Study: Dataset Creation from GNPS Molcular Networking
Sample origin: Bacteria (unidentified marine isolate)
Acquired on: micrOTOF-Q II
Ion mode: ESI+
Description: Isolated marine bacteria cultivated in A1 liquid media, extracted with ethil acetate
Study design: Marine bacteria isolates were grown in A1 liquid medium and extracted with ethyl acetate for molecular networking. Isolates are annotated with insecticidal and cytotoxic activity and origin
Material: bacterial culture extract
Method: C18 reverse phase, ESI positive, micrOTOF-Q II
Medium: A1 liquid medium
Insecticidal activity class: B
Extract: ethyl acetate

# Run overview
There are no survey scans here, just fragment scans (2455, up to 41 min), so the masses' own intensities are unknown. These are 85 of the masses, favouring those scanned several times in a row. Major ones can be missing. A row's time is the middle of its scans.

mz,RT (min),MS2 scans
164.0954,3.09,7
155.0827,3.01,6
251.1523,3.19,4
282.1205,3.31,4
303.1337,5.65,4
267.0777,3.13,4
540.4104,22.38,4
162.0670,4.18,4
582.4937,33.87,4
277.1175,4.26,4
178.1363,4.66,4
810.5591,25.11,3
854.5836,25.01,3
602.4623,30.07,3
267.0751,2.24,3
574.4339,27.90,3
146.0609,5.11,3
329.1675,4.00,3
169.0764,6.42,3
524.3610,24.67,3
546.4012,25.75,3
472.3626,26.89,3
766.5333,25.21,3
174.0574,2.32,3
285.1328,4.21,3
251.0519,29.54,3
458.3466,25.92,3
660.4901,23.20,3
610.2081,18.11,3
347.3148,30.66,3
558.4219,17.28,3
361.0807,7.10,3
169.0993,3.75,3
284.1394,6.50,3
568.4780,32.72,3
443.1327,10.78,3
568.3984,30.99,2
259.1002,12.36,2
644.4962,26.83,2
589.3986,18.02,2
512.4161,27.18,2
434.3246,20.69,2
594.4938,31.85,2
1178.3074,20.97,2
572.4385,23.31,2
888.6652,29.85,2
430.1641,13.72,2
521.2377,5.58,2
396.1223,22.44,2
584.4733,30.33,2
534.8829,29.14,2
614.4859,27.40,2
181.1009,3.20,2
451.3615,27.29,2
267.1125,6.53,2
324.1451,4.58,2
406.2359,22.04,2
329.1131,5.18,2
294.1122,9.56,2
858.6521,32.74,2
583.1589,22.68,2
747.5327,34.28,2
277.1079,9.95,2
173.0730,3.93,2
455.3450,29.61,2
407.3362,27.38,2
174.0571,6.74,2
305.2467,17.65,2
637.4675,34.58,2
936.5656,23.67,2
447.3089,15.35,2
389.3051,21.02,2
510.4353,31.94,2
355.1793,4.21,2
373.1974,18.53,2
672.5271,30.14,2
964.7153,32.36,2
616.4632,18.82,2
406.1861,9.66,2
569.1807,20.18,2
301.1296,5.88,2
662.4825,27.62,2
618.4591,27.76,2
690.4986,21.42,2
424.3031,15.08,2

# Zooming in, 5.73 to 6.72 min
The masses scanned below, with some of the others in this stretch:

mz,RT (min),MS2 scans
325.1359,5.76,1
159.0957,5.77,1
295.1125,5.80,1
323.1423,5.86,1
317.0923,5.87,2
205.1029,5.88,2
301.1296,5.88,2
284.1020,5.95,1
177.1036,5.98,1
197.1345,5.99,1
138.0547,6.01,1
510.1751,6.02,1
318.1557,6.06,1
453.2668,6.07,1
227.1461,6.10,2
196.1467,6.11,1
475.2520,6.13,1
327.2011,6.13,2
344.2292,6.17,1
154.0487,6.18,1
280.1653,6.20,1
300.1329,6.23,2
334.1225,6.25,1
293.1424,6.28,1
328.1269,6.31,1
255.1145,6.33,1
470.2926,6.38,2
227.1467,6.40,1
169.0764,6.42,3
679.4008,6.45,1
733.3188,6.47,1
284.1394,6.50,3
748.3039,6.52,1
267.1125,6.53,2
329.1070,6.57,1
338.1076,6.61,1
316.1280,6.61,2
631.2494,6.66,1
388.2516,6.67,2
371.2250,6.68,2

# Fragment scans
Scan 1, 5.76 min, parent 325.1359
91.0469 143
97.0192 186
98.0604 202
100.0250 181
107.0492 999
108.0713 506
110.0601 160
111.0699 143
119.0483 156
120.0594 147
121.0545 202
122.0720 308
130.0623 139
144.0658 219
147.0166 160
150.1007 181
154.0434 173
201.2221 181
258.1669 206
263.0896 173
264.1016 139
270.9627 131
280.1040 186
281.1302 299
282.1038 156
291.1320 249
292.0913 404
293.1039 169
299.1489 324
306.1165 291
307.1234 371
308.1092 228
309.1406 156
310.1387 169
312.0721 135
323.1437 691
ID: Neutral losses: NH3 to 308.1092, H2O to 307.1234.

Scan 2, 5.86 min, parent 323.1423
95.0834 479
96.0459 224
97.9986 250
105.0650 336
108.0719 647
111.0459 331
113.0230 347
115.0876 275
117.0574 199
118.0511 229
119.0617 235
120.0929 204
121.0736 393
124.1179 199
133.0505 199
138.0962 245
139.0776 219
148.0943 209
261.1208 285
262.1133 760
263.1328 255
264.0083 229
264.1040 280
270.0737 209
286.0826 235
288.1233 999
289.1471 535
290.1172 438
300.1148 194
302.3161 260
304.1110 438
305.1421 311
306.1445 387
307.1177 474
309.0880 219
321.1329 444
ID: By mass alone: 115.0876 C5H11N2O+, 113.0230 C5H5O3+.

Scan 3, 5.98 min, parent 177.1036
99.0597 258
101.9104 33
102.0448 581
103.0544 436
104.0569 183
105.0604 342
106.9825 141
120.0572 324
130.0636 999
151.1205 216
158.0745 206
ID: Ranked ion formulas (unconfirmed): C10H13N2O+ 0.39. By mass alone: 103.0544 C8H7+.

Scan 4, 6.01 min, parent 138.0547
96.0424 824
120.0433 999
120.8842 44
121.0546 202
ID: Composition C7H8NO2+; not identified further. Confidence 1.00.
Peak assignments: m/z 96.0424 C5H6NO+; m/z 120.0433 C7H6NO+

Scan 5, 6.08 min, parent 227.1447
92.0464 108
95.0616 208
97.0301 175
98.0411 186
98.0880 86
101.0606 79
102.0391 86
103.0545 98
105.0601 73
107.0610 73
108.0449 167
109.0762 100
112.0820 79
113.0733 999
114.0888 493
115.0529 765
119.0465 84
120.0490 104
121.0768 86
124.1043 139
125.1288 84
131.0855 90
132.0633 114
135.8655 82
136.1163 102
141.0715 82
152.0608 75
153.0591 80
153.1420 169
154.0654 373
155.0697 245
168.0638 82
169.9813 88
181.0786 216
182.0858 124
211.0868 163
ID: Neutral losses: C2H7N to 182.0858, C2H2O3 to 153.1420. By mass alone: 131.0855 C10H11+, 103.0545 C8H7+.

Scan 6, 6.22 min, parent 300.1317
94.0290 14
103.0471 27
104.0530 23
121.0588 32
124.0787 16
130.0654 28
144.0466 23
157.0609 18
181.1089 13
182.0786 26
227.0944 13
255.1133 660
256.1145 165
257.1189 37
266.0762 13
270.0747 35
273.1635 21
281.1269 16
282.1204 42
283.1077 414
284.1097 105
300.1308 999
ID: C16H18N3O3+; most likely C16H17N3O3 as [M+H]+. No structure assigned. Confidence 0.94.
Peak assignments: m/z 121.0588 C3H9N2O3+; m/z 130.0654 C9H8N+; m/z 255.1133 C15H15N2O2+; m/z 282.1204 C16H16N3O2+; m/z 283.1077 C16H15N2O3+; m/z 300.1308 precursor

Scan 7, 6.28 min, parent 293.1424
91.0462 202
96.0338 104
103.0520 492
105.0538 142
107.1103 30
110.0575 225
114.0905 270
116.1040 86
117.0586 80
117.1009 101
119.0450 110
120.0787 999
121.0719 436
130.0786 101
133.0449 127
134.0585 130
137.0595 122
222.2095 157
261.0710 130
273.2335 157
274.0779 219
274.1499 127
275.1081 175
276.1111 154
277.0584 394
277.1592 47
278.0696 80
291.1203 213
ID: By mass alone: 117.1009 C5H13N2O+, 105.0538 C4H9O3+.

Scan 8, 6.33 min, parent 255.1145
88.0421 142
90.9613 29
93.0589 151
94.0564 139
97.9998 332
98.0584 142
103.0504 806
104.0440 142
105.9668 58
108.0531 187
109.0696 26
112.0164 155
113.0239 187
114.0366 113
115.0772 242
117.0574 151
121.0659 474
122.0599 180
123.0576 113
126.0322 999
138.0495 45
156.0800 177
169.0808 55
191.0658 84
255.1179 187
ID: Ranked ion formulas (unconfirmed): C15H15N2O2+ 0.28.

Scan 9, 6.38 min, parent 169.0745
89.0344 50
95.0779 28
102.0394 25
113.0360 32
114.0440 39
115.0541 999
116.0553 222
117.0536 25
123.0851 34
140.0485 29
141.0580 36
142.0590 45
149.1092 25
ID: C11H9N2+; most likely C11H8N2 as [M+H]+. No structure assigned. A better scan would help confirm this. Confidence 0.84.
Peak assignments: m/z 115.0541 C9H7+

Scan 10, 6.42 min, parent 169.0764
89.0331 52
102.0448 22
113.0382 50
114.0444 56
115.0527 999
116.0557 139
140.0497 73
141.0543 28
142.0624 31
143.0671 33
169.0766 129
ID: C11H9N2+; most likely C11H8N2 as [M+H]+. No structure assigned. Confidence 0.90. Class: Indoles and derivatives.
Chance of each structure for C11H8N2 [M+H]+: 0.06 Norharman, c1ccc2c(c1)[nH]c1cnccc12; 0.05 Carboline, c1ccc2c(c1)[nH]c1ncccc12; 0.89 something else
Peak assignments: m/z 113.0382 C9H5+; m/z 115.0527 C9H7+; m/z 140.0497 C10H6N+; m/z 169.0766 precursor

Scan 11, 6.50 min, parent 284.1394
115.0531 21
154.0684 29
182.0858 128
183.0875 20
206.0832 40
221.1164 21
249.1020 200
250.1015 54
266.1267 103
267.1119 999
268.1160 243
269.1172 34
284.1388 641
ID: Likely metal adduct ion. Confidence 0.69.

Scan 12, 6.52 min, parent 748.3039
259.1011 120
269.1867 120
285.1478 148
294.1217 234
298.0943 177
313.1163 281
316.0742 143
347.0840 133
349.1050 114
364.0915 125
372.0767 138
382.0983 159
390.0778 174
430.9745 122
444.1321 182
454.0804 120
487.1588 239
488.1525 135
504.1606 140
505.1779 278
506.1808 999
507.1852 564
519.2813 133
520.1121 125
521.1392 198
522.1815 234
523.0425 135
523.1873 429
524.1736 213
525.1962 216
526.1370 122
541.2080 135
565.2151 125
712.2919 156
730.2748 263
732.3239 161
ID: Ranked ion formulas (unconfirmed): C33H50NO18+ 0.35.

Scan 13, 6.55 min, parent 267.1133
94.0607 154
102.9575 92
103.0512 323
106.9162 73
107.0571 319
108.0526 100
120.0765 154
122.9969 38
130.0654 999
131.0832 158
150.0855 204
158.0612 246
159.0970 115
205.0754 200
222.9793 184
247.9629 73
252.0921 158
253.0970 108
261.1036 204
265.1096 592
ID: Best ion formula, uncertain: C16H15N2O2+.

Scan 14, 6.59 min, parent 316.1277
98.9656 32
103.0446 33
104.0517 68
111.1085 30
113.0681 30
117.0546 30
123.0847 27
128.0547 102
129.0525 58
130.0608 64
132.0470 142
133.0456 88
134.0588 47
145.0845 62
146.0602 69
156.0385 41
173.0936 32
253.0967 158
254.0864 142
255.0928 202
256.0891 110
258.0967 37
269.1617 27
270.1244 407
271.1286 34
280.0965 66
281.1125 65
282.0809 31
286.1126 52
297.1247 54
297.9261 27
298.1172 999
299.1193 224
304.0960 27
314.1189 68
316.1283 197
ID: C16H18N3O4+; most likely C16H17N3O4 as [M+H]+. No structure assigned. A better scan would help confirm this. Confidence 0.85.
Chance of each structure for C16H17N3O4 [M+H]+: 0.15 Asperochramide D, O=C1NC(CC2(O)C(=O)Nc3ccccc32)C(=O)N2CCCC12; 0.03 O=C1C2CCCN2C(=O)C2(O)CC3(O)c4ccccc4NC3N12 (in silico); 0.82 something else
Peak assignments: m/z 130.0608 C4H8N3O2+; m/z 134.0588 C8H8NO+; m/z 145.0845 C7H13O3+; m/z 146.0602 C9H8NO+; m/z 156.0385 C5H6N3O3+; m/z 253.0967 C15H13N2O2+; m/z 270.1244 C15H16N3O2+; m/z 298.1172 C16H16N3O3+; m/z 316.1283 precursor

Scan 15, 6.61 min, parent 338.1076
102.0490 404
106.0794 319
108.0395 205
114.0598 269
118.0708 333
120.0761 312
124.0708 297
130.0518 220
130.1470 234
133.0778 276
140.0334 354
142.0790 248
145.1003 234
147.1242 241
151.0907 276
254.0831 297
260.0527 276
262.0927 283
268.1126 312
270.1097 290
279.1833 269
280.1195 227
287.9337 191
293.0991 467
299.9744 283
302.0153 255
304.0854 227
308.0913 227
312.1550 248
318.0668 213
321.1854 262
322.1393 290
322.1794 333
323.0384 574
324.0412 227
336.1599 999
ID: Appears at about the same time as scan 14, and the two masses fit one molecule, C16H17N3O4, as [M+H]+ there and [M+Na]+ here. So this ion is probably C16H17N3NaO4+.

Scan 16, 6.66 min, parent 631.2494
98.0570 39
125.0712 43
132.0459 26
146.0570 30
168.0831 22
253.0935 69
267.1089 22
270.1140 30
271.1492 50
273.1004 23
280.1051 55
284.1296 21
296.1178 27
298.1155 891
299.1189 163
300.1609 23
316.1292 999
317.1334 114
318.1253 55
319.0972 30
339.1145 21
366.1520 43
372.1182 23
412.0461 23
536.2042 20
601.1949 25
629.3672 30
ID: Appears at about the same time as scan 14, and together they fit one molecule, C16H17N3O4, as [M+H]+ there and [2M+H]+ here. The ion is then C32H35N6O8+.
Peak assignments: m/z 125.0712 C6H9N2O+

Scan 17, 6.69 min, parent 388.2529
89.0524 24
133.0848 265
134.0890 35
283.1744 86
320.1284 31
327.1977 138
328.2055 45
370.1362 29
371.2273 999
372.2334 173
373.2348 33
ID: No annotation.

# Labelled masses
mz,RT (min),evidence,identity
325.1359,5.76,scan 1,unknown
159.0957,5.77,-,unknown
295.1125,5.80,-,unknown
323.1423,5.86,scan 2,unknown
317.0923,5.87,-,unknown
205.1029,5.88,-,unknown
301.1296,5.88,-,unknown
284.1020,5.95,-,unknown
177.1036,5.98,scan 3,unknown
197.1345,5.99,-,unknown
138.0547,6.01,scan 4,C7H8NO2+
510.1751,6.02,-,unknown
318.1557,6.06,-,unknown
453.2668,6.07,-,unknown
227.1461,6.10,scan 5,unknown
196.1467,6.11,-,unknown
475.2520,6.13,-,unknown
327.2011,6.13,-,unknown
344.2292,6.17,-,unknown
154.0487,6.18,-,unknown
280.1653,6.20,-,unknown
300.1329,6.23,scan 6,probably C16H17N3O3 [M+H]+
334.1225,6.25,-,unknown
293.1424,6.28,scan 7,unknown
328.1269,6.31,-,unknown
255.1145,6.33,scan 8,unknown
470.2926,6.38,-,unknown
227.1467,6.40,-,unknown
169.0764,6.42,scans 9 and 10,probably C11H8N2 [M+H]+
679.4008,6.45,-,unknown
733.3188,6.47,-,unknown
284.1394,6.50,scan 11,probably a metal adduct ion
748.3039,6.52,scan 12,unknown
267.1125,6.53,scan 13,tentatively C16H15N2O2+
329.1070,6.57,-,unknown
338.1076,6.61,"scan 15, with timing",probably [M+Na]+ of the molecule that gives 316.1280 (C16H17N3O4)
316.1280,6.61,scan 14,probably C16H17N3O4 [M+H]+
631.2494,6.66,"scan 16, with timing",probably [2M+H]+ of the molecule that gives 316.1280 (C16H17N3O4)
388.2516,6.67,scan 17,unknown
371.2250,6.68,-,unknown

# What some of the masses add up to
- At 6.61 min, 3 masses probably come from one molecule, C16H17N3O4: 316.1280 [M+H]+, 338.1076 [M+Na]+ and 631.2494 [2M+H]+.